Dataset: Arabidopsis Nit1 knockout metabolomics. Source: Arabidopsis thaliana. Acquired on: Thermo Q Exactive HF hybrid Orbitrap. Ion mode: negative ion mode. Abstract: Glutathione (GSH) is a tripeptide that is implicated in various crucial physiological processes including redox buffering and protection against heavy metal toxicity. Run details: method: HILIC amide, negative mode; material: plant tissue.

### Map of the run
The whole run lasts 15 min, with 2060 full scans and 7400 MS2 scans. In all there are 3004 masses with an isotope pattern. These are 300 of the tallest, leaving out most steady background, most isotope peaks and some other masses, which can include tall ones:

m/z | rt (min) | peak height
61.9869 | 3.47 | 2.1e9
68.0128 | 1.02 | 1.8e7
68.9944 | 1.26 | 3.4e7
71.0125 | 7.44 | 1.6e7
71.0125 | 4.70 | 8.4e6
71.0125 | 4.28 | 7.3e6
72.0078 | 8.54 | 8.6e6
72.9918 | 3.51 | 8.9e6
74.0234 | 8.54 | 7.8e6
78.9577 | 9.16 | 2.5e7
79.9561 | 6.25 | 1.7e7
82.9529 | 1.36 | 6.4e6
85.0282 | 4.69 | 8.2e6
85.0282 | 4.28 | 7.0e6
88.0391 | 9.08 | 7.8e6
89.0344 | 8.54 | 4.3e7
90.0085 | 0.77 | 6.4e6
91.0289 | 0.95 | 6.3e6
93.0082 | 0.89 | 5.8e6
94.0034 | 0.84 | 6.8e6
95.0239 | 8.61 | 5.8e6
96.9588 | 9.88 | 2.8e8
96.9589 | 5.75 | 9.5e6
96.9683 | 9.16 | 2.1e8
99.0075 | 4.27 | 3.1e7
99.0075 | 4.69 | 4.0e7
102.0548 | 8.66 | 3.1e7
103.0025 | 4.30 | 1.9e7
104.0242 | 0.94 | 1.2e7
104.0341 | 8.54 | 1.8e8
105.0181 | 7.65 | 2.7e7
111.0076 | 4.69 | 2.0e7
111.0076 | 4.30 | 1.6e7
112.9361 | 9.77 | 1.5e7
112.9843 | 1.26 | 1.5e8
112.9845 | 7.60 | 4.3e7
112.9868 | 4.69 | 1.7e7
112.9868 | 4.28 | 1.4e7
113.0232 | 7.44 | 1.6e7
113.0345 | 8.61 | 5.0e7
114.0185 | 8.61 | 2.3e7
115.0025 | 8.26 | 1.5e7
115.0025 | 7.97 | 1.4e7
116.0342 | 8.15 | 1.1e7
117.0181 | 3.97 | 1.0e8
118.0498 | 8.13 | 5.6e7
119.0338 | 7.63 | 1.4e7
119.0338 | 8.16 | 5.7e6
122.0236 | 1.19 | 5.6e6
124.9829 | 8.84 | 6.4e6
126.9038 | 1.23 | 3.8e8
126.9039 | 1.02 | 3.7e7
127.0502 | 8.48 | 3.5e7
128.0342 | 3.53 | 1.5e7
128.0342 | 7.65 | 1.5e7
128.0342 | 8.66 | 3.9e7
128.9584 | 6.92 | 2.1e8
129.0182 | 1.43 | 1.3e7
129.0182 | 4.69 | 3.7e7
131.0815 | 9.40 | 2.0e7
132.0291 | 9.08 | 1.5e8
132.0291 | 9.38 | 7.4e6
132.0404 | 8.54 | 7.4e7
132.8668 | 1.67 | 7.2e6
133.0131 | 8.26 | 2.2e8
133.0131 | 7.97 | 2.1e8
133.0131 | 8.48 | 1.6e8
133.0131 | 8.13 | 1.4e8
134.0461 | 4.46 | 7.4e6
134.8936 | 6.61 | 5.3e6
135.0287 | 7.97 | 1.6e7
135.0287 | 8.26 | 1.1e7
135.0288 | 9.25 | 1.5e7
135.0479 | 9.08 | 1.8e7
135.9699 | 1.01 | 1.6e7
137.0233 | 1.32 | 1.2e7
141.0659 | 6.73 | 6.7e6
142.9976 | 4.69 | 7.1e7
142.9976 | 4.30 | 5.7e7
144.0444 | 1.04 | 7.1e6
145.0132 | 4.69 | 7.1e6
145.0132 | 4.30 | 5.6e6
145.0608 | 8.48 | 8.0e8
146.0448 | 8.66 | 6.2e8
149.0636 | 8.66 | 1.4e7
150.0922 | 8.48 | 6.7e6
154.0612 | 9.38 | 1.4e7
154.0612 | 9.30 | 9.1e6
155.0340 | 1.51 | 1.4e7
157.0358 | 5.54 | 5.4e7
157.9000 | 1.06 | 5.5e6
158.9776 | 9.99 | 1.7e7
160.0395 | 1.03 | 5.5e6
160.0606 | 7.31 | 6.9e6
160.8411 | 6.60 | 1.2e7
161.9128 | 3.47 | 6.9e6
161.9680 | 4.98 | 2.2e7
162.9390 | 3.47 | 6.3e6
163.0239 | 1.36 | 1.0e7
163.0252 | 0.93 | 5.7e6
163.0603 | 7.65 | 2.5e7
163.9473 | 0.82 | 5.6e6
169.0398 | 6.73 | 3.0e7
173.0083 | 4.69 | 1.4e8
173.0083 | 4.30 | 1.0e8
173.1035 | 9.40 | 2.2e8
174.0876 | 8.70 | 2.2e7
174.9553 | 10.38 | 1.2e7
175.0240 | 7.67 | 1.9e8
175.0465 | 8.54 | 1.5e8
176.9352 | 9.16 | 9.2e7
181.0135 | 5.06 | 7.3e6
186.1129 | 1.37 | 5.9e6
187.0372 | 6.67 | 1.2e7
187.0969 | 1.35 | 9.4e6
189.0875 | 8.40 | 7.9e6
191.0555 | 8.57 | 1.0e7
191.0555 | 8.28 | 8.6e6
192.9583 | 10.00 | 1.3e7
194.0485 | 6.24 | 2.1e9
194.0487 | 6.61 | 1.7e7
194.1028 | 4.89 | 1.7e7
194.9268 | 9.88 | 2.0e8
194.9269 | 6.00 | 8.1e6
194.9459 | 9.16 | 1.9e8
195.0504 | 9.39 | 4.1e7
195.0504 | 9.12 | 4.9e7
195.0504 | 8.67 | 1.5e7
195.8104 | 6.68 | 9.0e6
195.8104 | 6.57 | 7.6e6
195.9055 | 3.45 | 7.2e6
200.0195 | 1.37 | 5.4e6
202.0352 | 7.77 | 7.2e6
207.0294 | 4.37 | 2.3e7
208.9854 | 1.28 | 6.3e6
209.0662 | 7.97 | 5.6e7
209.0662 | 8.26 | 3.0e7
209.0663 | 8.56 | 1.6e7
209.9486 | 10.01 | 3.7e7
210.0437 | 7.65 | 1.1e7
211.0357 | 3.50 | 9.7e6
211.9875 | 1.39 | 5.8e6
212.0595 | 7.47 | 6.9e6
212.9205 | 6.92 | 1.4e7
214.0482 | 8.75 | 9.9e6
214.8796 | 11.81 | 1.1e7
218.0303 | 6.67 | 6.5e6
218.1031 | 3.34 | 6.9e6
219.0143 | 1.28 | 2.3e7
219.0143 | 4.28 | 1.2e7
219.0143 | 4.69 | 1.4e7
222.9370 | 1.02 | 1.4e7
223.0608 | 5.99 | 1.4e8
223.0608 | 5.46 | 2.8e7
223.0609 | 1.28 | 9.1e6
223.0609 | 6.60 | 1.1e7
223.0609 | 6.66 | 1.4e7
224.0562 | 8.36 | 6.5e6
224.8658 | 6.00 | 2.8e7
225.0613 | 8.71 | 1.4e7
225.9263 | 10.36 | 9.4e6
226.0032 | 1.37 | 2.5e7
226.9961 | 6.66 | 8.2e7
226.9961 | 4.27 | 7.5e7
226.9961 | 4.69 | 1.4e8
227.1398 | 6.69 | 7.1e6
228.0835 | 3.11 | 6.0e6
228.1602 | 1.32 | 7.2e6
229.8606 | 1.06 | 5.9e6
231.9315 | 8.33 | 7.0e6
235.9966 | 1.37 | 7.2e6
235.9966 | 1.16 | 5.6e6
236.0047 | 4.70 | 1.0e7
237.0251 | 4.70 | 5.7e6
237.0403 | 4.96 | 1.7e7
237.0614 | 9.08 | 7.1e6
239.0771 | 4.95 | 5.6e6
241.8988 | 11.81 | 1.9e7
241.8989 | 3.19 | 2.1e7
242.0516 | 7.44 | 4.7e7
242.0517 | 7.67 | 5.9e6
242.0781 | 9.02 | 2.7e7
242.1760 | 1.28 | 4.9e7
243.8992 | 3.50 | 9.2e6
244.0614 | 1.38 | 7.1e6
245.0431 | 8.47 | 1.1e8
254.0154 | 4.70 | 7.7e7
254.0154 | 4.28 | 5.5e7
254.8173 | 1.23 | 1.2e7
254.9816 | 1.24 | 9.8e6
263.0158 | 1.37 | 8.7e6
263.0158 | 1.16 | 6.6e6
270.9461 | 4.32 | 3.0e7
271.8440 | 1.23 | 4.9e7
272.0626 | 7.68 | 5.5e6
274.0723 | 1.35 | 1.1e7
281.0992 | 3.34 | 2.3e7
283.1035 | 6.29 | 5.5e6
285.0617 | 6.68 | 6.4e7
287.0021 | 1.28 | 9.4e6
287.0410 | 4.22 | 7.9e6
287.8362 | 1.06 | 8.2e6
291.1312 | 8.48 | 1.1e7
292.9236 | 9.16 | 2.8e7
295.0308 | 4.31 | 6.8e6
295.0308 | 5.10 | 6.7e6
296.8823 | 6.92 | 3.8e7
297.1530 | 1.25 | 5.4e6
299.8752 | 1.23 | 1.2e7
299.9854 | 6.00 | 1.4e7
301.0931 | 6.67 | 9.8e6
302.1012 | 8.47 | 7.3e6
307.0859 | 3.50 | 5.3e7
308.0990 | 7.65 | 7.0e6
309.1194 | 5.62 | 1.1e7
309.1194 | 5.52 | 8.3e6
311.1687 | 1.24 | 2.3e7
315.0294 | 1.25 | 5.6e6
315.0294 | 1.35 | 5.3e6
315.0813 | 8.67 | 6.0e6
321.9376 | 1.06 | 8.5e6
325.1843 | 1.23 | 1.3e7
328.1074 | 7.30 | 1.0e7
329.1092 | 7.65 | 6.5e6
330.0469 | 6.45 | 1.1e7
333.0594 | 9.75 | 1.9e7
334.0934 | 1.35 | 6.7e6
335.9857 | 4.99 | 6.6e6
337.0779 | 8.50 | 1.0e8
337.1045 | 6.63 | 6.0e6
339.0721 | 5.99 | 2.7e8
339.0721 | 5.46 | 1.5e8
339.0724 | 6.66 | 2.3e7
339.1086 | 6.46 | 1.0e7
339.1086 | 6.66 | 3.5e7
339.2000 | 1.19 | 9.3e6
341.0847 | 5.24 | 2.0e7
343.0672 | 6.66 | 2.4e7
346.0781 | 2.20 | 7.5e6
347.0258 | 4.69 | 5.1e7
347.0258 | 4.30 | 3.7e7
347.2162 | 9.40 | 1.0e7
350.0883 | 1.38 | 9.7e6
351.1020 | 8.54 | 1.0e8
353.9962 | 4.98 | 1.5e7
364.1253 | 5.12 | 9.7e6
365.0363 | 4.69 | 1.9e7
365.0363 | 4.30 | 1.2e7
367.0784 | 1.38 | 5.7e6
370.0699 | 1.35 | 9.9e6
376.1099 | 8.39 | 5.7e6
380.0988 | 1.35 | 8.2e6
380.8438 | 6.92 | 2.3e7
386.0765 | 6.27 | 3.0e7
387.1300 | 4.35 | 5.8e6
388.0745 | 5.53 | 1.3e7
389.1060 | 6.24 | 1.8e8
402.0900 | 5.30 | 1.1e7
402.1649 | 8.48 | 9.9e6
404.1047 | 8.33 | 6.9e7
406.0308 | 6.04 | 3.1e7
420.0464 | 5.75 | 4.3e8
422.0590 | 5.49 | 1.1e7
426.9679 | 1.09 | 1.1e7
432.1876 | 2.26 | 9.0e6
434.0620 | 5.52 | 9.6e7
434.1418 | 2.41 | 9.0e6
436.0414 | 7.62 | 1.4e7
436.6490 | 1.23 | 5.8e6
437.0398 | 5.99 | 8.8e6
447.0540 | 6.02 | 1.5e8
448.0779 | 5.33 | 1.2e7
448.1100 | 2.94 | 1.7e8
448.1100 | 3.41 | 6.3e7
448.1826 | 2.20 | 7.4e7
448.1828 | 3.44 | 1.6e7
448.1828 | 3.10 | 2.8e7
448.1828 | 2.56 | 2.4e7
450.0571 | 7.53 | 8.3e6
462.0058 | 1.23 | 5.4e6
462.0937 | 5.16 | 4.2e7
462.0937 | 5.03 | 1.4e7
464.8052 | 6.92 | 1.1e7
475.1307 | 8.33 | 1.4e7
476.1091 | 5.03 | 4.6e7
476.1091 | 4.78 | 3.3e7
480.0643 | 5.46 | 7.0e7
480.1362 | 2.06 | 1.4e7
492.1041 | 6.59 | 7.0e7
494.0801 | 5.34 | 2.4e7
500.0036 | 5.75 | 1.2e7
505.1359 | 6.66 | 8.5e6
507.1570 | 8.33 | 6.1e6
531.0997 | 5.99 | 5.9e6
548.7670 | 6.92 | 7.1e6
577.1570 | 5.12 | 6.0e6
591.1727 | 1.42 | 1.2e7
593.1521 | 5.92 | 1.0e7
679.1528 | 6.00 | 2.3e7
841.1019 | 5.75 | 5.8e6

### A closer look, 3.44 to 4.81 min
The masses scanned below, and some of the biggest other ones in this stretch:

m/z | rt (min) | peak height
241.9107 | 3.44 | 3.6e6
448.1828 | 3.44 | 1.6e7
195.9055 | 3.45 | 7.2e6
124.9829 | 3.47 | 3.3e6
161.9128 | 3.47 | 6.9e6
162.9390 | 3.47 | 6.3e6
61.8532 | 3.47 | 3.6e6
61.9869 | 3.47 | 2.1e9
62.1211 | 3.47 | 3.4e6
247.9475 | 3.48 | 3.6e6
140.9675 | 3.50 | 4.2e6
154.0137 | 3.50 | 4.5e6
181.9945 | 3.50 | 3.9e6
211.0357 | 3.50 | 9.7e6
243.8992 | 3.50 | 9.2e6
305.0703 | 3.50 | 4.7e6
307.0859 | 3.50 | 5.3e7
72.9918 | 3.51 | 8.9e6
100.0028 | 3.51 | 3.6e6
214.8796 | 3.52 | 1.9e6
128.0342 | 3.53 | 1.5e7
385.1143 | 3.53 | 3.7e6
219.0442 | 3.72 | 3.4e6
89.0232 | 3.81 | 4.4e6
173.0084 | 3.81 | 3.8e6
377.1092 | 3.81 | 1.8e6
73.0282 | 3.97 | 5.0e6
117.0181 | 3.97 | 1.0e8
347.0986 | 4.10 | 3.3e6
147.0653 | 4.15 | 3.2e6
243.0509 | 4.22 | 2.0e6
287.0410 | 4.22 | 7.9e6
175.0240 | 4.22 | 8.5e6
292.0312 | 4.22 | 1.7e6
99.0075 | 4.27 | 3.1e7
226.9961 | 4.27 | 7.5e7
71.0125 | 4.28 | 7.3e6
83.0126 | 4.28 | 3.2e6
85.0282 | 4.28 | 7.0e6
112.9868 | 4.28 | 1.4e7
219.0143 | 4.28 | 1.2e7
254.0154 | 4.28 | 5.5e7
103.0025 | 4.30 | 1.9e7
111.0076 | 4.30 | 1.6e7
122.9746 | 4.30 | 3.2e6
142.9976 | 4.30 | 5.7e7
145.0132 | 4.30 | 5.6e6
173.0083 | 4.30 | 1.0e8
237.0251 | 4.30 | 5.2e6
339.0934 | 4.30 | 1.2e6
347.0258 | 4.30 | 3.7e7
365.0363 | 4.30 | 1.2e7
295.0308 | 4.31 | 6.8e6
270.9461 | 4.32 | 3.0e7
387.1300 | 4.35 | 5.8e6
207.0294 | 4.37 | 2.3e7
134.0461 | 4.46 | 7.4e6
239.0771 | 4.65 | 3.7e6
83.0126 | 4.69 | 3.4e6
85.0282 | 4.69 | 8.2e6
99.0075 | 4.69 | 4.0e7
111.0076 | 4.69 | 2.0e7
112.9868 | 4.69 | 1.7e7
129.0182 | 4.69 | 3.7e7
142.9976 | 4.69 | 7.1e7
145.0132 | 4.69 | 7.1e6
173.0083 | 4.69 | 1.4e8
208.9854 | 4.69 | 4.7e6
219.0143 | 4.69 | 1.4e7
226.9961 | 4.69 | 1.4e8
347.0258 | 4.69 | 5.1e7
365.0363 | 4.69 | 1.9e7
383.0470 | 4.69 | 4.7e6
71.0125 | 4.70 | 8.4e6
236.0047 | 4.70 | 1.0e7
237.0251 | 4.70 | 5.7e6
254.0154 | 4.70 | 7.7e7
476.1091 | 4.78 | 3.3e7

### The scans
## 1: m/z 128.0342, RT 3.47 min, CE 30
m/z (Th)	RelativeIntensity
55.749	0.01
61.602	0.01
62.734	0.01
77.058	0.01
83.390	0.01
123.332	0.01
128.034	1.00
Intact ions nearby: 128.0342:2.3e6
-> Ion formula probably C5H6NO3-. A better scan would help confirm this.

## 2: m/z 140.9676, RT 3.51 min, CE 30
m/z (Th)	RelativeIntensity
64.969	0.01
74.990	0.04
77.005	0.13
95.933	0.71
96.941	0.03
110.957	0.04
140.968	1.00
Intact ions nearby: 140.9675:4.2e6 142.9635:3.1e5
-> Reads as inorganic or metal-containing ion.

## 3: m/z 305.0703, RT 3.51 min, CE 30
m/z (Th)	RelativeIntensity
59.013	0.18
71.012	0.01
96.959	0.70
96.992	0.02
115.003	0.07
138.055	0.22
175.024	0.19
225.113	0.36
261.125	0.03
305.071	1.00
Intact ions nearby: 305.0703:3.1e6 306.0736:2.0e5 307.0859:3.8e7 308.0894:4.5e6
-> C12H17O7S-; most likely C12H18O7S as [M-H]-. No structure assigned.
Peak formulas, by exact mass:
- 59.013: C2H3O2-
- 96.959: HO4S-
- 115.003: C4H3O4-
- 175.024: C6H7O6-
- 225.113: C12H17O4- (loss of SO3)
- 305.071: C12H17O7S- (precursor)
Possible structures for C12H18O7S [M-H]- (probability):
- Sulfo jasmonate, O=C(O)CC1CCC(=O)C1CC=CCCOS(=O)(=O)O (0.09)
- CC(C=CCC1C(=O)CCC1CC(=O)O)OS(=O)(=O)O (0.05)
- none of these (0.86)

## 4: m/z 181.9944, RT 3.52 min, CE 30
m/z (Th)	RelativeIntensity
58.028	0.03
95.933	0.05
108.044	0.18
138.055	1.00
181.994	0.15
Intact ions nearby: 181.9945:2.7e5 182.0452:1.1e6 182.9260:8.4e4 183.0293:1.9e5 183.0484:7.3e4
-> Ion formula probably C4H8NO3S2-. Much of the strong signal is not assigned to this ion. The spectrum may be mixed.

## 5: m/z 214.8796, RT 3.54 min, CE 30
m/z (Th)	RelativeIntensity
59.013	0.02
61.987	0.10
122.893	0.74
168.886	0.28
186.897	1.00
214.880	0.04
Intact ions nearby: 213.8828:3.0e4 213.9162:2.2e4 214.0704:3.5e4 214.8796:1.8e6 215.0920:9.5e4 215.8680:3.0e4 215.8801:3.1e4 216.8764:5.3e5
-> Reads as inorganic or metal-containing ion.

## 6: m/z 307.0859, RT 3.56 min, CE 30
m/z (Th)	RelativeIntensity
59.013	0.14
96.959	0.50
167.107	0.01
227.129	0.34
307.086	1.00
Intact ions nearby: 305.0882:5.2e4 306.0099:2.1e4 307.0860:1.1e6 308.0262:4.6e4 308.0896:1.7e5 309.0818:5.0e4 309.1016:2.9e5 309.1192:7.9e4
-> C12H19O7S-; most likely C12H20O7S as [M-H]-. No structure assigned.
Peak formulas, by exact mass:
- 59.013: C2H3O2-
- 96.959: HO4S-
- 227.129: C12H19O4- (loss of SO3)
- 307.086: C12H19O7S- (precursor)
Possible structures for C12H20O7S [M-H]- (probability):
- 11-sulfooxy-9,10-dihydrojasmonic acid, CC(CCCC1C(=O)CCC1CC(=O)O)OS(=O)(=O)O (0.16)
- 12-sulfooxy-9,10-dihydrojasmonic acid, O=C(O)CC1CCC(=O)C1CCCCCOS(=O)(=O)O (0.06)
- none of these (0.78)

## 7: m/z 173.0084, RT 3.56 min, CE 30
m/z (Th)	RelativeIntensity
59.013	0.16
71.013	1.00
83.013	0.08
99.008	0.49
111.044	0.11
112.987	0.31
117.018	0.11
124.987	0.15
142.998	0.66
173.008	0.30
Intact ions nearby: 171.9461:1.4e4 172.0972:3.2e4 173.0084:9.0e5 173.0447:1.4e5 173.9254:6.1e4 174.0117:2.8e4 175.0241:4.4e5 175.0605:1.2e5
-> [M-H]- of Dehydroascorbic acid (C6H6O6); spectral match. O=C1OC(C(O)CO)C(=O)C1=O.
Peak formulas, by exact mass:
- 59.013: C2H3O2- acetate or sugar cross-ring ion
- 71.013: C3H3O2-
- 83.013: C4H3O2- (loss of C2H2O4)
- 99.008: C4H3O3- (loss of C2H2O3)
- 112.987: C4HO4- from *C1OC(=O)C(=O)C1=O
- 142.998: C5H3O5- (loss of CH2O)
- 173.008: C6H5O6- (precursor)

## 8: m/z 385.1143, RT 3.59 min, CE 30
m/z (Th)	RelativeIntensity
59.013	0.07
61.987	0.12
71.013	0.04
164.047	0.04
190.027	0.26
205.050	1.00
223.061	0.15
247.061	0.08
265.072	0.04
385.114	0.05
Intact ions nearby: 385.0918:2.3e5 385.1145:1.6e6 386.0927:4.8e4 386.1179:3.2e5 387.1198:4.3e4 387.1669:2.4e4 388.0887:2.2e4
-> Composition C17H21O10-; not identified further.
Peak formulas, by exact mass:
- 59.013: C2H3O2-
- 205.050: C11H9O4-
- 223.061: C11H11O5-
- 247.061: C13H11O5-
- 265.072: C13H13O6-
- 385.114: C17H21O10- (precursor)

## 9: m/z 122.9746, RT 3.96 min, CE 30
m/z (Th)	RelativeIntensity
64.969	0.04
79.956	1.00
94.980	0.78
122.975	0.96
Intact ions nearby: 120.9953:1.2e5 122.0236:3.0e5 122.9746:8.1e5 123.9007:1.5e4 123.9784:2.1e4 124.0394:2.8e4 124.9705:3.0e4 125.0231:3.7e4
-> C2H3O4S-; most likely C2H4O4S as [M-H]-. No structure assigned. Class: Organic sulfonic acids and derivatives.
Peak formulas, by exact mass:
- 64.969: HO2S- (loss of C2H2O2)
- 94.980: CH3O3S- (loss of CO)
- 122.975: C2H3O4S- (precursor)
Possible structures for C2H4O4S [M-H]- (probability):
- Sulfoacetaldehyde, O=CCS(=O)(=O)O (0.39)
- oxirane-2-sulfonic acid, O=S(=O)(O)C1CO1 (0.04)
- none of these (0.57)

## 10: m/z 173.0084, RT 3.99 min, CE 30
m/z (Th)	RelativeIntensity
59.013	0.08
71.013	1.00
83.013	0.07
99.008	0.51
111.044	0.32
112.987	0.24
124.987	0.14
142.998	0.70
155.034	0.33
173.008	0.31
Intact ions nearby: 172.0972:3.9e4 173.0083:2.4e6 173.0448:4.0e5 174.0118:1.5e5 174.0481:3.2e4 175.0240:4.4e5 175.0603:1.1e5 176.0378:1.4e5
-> [M-H]- of C6H6O6. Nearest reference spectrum Dehydroascorbic acid, O=C1OC(C(O)CO)C(=O)C1=O; the fit is partial, so an isomer is as likely.
Peak formulas, by exact mass:
- 59.013: C2H3O2-
- 71.013: C3H3O2-
- 83.013: C4H3O2- (loss of C2H2O4)
- 99.008: C4H3O3- (loss of C2H2O3)
- 112.987: C4HO4- (loss of C2H4O2)
- 142.998: C5H3O5- (loss of CH2O)
- 173.008: C6H5O6- (precursor)

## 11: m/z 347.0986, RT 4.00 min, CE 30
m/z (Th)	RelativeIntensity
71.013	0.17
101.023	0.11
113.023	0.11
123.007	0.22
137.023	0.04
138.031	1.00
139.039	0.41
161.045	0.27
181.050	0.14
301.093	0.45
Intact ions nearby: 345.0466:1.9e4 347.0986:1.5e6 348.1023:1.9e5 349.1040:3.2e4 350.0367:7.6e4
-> Composition C14H19O10-; not identified further.
Peak formulas, by exact mass:
- 71.013: C3H3O2-
- 101.023: C4H5O3-
- 113.023: C5H5O3-
- 137.023: C7H5O3-
- 139.039: C7H7O3-
- 161.045: C6H9O5-
- 181.050: C9H9O4-
- 301.093: C13H17O8- (loss of CH2O2)

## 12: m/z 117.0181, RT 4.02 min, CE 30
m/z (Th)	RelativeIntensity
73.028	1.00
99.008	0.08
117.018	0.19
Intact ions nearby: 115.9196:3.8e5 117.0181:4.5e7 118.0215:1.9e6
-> Composition C4H5O4-; not identified further.
Peak formulas, by exact mass:
- 73.028: C3H5O2- (loss of CO2)
- 99.008: C4H3O3- (loss of H2O)
- 117.018: C4H5O4- (precursor)

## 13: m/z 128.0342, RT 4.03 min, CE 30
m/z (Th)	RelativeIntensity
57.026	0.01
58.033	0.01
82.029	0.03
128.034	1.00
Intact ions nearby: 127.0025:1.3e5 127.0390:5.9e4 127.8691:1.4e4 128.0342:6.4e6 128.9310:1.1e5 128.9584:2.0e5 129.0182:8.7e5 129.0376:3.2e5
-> Composition C5H6NO3-; not identified further.
Peak formulas, by exact mass:
- 82.029: C4H4NO- (loss of CH2O2)
- 128.034: C5H6NO3- (precursor)

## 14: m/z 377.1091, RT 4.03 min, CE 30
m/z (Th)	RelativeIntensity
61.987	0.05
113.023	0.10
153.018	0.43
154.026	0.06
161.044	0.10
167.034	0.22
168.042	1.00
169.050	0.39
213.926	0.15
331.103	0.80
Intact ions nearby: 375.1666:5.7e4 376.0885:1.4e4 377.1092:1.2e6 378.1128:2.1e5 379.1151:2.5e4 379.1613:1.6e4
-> Composition C15H21O11-; not identified further.
Peak formulas, by exact mass:
- 113.023: C5H5O3-
- 153.018: C7H5O4-
- 161.044: C6H9O5-
- 167.034: C8H7O4-
- 169.050: C8H9O4-
- 331.103: C14H19O9- (loss of CH2O2)

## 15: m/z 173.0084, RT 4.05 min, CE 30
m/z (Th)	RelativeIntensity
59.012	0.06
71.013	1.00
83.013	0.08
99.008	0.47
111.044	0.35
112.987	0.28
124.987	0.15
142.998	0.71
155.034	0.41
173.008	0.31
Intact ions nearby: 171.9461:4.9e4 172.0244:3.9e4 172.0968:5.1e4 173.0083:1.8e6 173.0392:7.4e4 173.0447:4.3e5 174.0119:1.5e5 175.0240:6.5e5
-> [M-H]- of C6H6O6. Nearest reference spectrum Dehydroascorbic acid, O=C1OC(C(O)CO)C(=O)C1=O; the fit is partial, so an isomer is as likely.
Peak formulas, by exact mass:
- 59.012: C2H3O2-
- 71.013: C3H3O2-
- 83.013: C4H3O2- (loss of C2H2O4)
- 99.008: C4H3O3- (loss of C2H2O3)
- 112.987: C4HO4- (loss of C2H4O2)
- 142.998: C5H3O5- (loss of CH2O)
- 173.008: C6H5O6- (precursor)

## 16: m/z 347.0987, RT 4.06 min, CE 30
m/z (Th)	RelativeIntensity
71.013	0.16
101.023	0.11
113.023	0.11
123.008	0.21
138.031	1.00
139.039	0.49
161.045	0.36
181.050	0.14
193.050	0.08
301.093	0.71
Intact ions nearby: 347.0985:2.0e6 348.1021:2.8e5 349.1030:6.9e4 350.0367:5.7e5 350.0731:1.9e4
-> Composition C14H19O10-; not identified further.
Peak formulas, by exact mass:
- 71.013: C3H3O2-
- 101.023: C4H5O3-
- 113.023: C5H5O3-
- 139.039: C7H7O3-
- 161.045: C6H9O5-
- 181.050: C9H9O4-
- 193.050: C10H9O4-
- 301.093: C13H17O8- (loss of CH2O2)

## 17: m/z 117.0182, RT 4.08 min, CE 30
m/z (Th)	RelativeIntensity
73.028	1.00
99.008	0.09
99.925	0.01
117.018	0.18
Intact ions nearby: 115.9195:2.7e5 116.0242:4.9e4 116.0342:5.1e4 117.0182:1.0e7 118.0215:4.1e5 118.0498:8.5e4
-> Composition C4H5O4-; not identified further.
Peak formulas, by exact mass:
- 73.028: C3H5O2- (loss of CO2)
- 99.008: C4H3O3- (loss of H2O)
- 117.018: C4H5O4- (precursor)

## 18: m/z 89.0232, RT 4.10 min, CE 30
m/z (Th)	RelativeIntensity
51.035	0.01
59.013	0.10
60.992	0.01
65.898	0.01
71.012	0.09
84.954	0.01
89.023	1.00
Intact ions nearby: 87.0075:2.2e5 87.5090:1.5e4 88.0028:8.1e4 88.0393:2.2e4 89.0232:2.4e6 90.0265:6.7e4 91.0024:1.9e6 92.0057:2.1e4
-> Level 4: C3H5O3-.
Peak formulas, by exact mass:
- 59.013: C2H3O2- (loss of CH2O)
- 60.992: CHO3- (loss of C2H4)
- 71.012: C3H3O2- (loss of H2O)
- 89.023: C3H5O3- (precursor)

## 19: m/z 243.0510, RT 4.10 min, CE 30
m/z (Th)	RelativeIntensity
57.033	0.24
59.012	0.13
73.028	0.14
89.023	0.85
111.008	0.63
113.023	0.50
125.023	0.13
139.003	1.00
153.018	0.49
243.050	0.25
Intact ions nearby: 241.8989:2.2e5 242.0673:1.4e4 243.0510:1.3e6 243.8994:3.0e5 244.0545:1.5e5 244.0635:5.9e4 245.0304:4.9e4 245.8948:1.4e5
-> C10H11O7-; most likely C10H12O7 as [M-H]-. No structure assigned.
Peak formulas, by exact mass:
- 57.033: C3H5O-
- 59.012: C2H3O2-
- 73.028: C3H5O2-
- 89.023: C3H5O3-
- 111.008: C5H3O3-
- 113.023: C5H5O3-
- 125.023: C6H5O3-
- 153.018: C7H5O4- (loss of C3H6O3)
- 243.050: C10H11O7- (precursor)

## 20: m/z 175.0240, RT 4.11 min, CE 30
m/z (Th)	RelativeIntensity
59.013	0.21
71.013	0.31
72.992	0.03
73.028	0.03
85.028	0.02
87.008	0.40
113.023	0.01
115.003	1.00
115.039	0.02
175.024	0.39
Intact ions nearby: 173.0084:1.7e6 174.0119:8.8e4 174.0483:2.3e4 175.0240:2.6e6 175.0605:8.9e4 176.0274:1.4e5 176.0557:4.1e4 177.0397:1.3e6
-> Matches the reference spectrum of Ascorbic acid. Formula C6H8O6, ion [M-H]-, structure O=C1OC(C(O)CO)C(O)=C1O. Alternative with the same formula: OCC(O)c1oc(O)c(O)c1O.
Peak formulas, by exact mass:
- 59.013: C2H3O2-
- 71.013: C3H3O2-
- 72.992: C2HO3-
- 73.028: C3H5O2-
- 85.028: C4H5O2- (loss of C2H2O4)
- 87.008: C3H3O3- (loss of C3H4O3)
- 113.023: C5H5O3- (loss of CH2O3)
- 115.003: C4H3O4- (loss of C2H4O2)
- 175.024: C6H7O6- (precursor)

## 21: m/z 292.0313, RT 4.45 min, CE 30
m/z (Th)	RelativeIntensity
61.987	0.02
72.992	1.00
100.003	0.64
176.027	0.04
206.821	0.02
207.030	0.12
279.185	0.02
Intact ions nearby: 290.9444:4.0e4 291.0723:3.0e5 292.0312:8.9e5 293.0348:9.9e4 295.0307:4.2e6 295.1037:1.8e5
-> Ranked ion formulas (unconfirmed): C13H10NO5S-, score 0.16. Small ions: 100.003 C3H2NO3-, 72.992 C2HO3-.

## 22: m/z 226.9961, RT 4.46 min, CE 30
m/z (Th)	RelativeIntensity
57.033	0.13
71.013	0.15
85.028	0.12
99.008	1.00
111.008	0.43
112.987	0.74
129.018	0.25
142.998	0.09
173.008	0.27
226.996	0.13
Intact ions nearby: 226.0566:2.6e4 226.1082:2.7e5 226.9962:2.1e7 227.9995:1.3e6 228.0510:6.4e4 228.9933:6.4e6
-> C6H8ClO7-; most likely C6H9ClO7 as [M-H]-. No structure assigned.
Peak formulas, by exact mass:
- 57.033: C3H5O-
- 71.013: C3H3O2-
- 85.028: C4H5O2-
- 99.008: C4H3O3-
- 111.008: C5H3O3-
- 112.987: C4HO4-
- 129.018: C5H5O4- (loss of CH3ClO3)
- 142.998: C5H3O5-
- 173.008: C6H5O6-
- 226.996: C6H8ClO7- (precursor)
Possible structures (probability):
- O=C1OC(C(O)CO)C2(O)OC12O as [M+Cl]- (0.08)
- 5-[(1S)-1,2-dihydroxyethyl]-4-hydroperoxyoxolane-2,3-dione, O=C1OC(C(O)CO)C(OO)C1=O as [M+Cl]- (0.07)
- 5-[(1S)-1,2-dihydroxyethyl]-3,3-dihydroxyoxolane-2,4-dione, O=C1OC(C(O)CO)C(=O)C1(O)O as [M+Cl]- (0.06)
- O=C(O)C(O)C(O)C(Cl)C(O)C(=O)O as [M-H]- (in silico) (0.04)
- none of these (0.75)

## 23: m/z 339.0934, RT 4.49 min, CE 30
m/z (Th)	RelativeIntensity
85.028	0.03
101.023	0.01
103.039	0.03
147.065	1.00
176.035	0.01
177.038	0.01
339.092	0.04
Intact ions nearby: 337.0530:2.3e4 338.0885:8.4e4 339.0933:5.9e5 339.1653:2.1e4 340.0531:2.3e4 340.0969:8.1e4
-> Ranked ion formulas (unconfirmed): C12H19O11-, score 0.59; C13H15N4O7-, score 0.40. The first would be C12H20O11 as [M-H]-.

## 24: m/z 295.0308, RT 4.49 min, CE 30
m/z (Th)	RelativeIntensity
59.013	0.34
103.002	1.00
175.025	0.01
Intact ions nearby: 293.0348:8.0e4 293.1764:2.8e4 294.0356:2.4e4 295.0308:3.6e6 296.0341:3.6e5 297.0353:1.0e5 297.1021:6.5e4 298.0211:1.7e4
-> Ion formula probably C9H11O11-. A better scan would help confirm this.
Peak formulas, by exact mass:
- 59.013: C2H3O2-
- 103.002: C3H3O4-
Possible structures for C9H12O11 [M-H]- (probability):
- O=C1OC(O)(CO)C(=O)OC(O)(CO)C(=O)OC1CO (0.10)
- O=COC1OC(OC(C(=O)O)C(=O)O)C(O)C(O)C1O (0.05)
- none of these (0.85)

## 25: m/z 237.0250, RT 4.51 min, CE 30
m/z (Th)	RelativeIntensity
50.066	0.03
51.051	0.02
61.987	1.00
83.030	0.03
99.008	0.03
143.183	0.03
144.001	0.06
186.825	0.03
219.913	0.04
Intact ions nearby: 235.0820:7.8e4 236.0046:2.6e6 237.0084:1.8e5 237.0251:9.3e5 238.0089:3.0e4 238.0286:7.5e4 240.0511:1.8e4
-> Reads as inorganic or metal-containing ion.

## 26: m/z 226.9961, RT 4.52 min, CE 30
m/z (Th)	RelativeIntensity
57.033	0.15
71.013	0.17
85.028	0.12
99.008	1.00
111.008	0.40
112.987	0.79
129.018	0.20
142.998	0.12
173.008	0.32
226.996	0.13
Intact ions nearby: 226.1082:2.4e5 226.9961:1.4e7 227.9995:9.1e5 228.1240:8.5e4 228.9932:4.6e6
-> C6H8ClO7-; most likely C6H9ClO7 as [M-H]-. No structure assigned.
Peak formulas, by exact mass:
- 57.033: C3H5O-
- 71.013: C3H3O2-
- 85.028: C4H5O2-
- 99.008: C4H3O3-
- 111.008: C5H3O3-
- 112.987: C4HO4-
- 129.018: C5H5O4- (loss of CH3ClO3)
- 142.998: C5H3O5-
- 173.008: C6H5O6-
- 226.996: C6H8ClO7- (precursor)
Possible structures (probability):
- O=C1OC(C(O)CO)C2(O)OC12O as [M+Cl]- (0.08)
- 5-[(1S)-1,2-dihydroxyethyl]-4-hydroperoxyoxolane-2,3-dione, O=C1OC(C(O)CO)C(OO)C1=O as [M+Cl]- (0.07)
- 5-[(1S)-1,2-dihydroxyethyl]-3,3-dihydroxyoxolane-2,4-dione, O=C1OC(C(O)CO)C(=O)C1(O)O as [M+Cl]- (0.06)
- O=C(O)C(O)C(O)C(Cl)C(O)C(=O)O as [M-H]- (in silico) (0.04)
- none of these (0.75)

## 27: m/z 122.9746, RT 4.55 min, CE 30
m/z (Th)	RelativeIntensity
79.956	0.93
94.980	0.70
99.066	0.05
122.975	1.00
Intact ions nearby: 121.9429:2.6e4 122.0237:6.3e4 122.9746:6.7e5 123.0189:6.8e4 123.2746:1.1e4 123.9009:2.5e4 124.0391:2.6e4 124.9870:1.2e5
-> C2H3O4S-; most likely C2H4O4S as [M-H]-. No structure assigned. A better scan would help confirm this.
Peak formulas, by exact mass:
- 94.980: CH3O3S- (loss of CO)
- 122.975: C2H3O4S- (precursor)
Possible structures for C2H4O4S [M-H]- (probability):
- Sulfoacetaldehyde, O=CCS(=O)(=O)O (0.35)
- oxirane-2-sulfonic acid, O=S(=O)(O)C1CO1 (0.04)
- none of these (0.61)

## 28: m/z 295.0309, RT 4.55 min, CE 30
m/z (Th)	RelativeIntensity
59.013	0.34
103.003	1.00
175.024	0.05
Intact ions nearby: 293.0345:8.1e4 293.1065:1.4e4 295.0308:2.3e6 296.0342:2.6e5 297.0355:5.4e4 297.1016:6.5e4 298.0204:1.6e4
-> Ion formula probably C9H11O11-. A better scan would help confirm this.
Peak formulas, by exact mass:
- 59.013: C2H3O2-
- 103.003: C3H3O4-
- 175.024: C6H7O6-
Possible structures for C9H12O11 [M-H]- (probability):
- O=COC1OC(OC(C(=O)O)C(=O)O)C(O)C(O)C1O (0.17)
- O=C1OC(O)(CO)C(=O)OC(O)(CO)C(=O)OC1CO (0.07)
- none of these (0.76)

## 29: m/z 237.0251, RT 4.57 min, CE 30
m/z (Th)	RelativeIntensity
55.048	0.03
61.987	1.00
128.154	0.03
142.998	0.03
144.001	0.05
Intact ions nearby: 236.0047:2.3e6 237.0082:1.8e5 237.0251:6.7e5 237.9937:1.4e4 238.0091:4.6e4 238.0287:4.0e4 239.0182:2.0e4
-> Reads as inorganic or metal-containing ion.

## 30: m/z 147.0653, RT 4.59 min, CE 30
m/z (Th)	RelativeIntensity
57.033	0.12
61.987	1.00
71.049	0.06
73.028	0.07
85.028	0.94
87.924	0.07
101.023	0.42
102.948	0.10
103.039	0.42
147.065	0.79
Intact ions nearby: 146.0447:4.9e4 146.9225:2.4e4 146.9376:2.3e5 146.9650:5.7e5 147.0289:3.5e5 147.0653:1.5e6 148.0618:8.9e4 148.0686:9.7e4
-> Composition C6H11O4-; not identified further.
Peak formulas, by exact mass:
- 57.033: C3H5O- (loss of C3H6O3)
- 71.049: C4H7O- (loss of C2H4O3)
- 73.028: C3H5O2- (loss of C3H6O2)
- 85.028: C4H5O2- (loss of C2H6O2)
- 101.023: C4H5O3- (loss of C2H6O)
- 103.039: C4H7O3- (loss of C2H4O)
- 147.065: C6H11O4- (precursor)

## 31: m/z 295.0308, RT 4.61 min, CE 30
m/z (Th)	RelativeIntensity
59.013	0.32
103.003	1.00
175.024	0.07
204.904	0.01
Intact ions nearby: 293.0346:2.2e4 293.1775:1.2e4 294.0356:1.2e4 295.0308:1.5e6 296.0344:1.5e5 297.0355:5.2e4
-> Ion formula probably C9H11O11-. A better scan would help confirm this.
Peak formulas, by exact mass:
- 59.013: C2H3O2-
- 103.003: C3H3O4-
- 175.024: C6H7O6-
Possible structures for C9H12O11 [M-H]- (probability):
- O=COC1OC(OC(C(=O)O)C(=O)O)C(O)C(O)C1O (0.17)
- O=C1OC(O)(CO)C(=O)OC(O)(CO)C(=O)OC1CO (0.07)
- none of these (0.76)

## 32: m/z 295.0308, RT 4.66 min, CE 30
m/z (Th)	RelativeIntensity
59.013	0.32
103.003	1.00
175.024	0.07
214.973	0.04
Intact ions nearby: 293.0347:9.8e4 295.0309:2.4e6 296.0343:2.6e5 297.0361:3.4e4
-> Ion formula probably C9H11O11-. A better scan would help confirm this.
Peak formulas, by exact mass:
- 59.013: C2H3O2-
- 103.003: C3H3O4-
- 175.024: C6H7O6-

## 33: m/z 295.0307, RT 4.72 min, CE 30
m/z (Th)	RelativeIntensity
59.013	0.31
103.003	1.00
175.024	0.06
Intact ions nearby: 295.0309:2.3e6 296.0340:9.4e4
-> Ion formula probably C9H11O11-. A better scan would help confirm this.
Peak formulas, by exact mass:
- 59.013: C2H3O2-
- 103.003: C3H3O4-
- 175.024: C6H7O6-
Possible structures for C9H12O11 [M-H]- (probability):
- O=COC1OC(OC(C(=O)O)C(=O)O)C(O)C(O)C1O (0.17)
- O=C1OC(O)(CO)C(=O)OC(O)(CO)C(=O)OC1CO (0.07)
- none of these (0.76)

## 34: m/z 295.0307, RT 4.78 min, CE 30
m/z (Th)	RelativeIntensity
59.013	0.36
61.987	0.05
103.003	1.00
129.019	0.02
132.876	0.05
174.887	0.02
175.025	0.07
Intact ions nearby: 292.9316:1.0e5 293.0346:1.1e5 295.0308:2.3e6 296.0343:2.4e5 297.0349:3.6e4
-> Ion formula probably C9H11O11-. A better scan would help confirm this.
Peak formulas, by exact mass:
- 59.013: C2H3O2-
- 103.003: C3H3O4-
- 175.025: C6H7O6-
Possible structures for C9H12O11 [M-H]- (probability):
- O=COC1OC(OC(C(=O)O)C(=O)O)C(O)C(O)C1O (0.16)
- O=C1OC(O)(CO)C(=O)OC(O)(CO)C(=O)OC1CO (0.07)
- none of these (0.77)

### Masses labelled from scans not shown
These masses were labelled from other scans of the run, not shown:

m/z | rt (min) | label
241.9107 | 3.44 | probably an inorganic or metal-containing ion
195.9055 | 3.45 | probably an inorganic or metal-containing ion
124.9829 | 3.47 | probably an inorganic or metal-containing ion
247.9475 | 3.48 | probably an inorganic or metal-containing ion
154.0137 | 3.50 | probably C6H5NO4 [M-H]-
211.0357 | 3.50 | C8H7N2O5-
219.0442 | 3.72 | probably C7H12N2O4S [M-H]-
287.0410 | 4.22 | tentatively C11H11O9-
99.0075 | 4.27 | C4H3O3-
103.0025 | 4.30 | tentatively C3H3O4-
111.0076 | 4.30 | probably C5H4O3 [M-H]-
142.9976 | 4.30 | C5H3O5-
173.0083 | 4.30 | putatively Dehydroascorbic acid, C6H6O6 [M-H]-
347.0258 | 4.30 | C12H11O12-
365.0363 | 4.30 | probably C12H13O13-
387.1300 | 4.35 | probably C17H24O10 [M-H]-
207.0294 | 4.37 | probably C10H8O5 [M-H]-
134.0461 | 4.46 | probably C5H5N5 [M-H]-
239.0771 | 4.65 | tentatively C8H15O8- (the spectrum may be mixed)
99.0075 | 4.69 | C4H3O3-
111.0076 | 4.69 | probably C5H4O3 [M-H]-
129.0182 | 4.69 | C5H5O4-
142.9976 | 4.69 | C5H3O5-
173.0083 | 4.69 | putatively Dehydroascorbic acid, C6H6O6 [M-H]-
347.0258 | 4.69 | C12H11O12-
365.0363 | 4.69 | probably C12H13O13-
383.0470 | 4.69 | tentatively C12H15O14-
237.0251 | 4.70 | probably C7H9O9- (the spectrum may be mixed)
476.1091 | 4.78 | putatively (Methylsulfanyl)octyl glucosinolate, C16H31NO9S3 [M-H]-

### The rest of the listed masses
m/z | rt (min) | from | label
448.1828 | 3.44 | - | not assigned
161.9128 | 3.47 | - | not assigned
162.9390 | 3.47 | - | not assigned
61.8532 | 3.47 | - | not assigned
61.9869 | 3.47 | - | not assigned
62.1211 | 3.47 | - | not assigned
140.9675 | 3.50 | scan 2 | probably an inorganic or metal-containing ion
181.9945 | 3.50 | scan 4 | tentatively C4H8NO3S2- (the spectrum may be mixed)
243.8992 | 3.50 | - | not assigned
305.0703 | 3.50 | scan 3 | probably C12H18O7S [M-H]-
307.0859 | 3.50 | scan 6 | probably C12H20O7S [M-H]-
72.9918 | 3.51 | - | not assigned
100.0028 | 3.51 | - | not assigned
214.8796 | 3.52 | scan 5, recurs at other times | probably an inorganic or metal-containing ion (perhaps background, or a peak's tail)
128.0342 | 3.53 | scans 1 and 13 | tentatively C5H6NO3-
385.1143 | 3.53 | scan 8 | C17H21O10-
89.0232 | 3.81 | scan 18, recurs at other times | C3H5O3- (perhaps background, or a peak's tail)
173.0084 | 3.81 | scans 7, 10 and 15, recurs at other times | putatively Dehydroascorbic acid, C6H6O6 [M-H]- (perhaps background, or a peak's tail)
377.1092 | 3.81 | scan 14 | C15H21O11-
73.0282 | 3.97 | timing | probably an in-source fragment of the molecule that gives 117.0181 (C4H5O4-)
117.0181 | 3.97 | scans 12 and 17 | C4H5O4-
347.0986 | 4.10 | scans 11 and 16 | C14H19O10-
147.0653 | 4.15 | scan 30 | C6H11O4-
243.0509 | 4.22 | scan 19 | probably C10H12O7 [M-H]-
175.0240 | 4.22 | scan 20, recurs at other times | putatively Ascorbic acid or an isomer, C6H8O6 [M-H]- (perhaps background, or a peak's tail)
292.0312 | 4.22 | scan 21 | not assigned
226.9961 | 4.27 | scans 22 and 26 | probably C6H9ClO7 [M-H]-
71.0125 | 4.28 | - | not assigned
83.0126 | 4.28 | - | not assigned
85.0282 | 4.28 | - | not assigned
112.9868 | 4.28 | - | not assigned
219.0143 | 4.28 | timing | probably [M+HCOO]- of the molecule that gives 173.0083 (putatively Dehydroascorbic acid)
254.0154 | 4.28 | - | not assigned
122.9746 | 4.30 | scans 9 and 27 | probably C2H4O4S [M-H]-
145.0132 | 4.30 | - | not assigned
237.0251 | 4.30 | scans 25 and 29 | probably an inorganic or metal-containing ion
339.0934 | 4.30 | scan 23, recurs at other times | not assigned (perhaps background, or a peak's tail)
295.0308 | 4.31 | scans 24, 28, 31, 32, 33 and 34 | tentatively C9H11O11-
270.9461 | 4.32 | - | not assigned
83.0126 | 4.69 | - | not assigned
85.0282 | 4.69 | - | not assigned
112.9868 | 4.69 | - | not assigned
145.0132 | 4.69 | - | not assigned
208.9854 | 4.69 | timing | probably [M+Cl]- of the molecule that gives 173.0083 (putatively Dehydroascorbic acid)
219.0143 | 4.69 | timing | probably [M+HCOO]- of the molecule that gives 173.0083 (putatively Dehydroascorbic acid)
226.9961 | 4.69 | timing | probably [M+Cl]- of the molecule that gives 237.0251 (C6H8O7)
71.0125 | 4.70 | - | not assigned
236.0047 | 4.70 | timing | probably [M+NO3]- of the molecule that gives 173.0083 (putatively Dehydroascorbic acid)
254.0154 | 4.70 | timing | probably [M+NO3]- of the molecule that gives 237.0251 (C6H8O7)

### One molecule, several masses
- At 4.30 min, 2 masses probably come from one molecule, putatively Dehydroascorbic acid (C6H6O6): 173.0083 [M-H]- and 219.0143 [M+HCOO]-.
- At 4.69 min, 4 masses probably come from one molecule, putatively Dehydroascorbic acid (C6H6O6): 173.0083 [M-H]-, 219.0143 [M+HCOO]-, 208.9854 [M+Cl]- and 236.0047 [M+NO3]-.
- At 4.70 min, 3 masses probably come from one molecule, C6H8O7: 237.0251 [M+HCOO]-, 226.9961 [M+Cl]- and 254.0154 [M+NO3]-.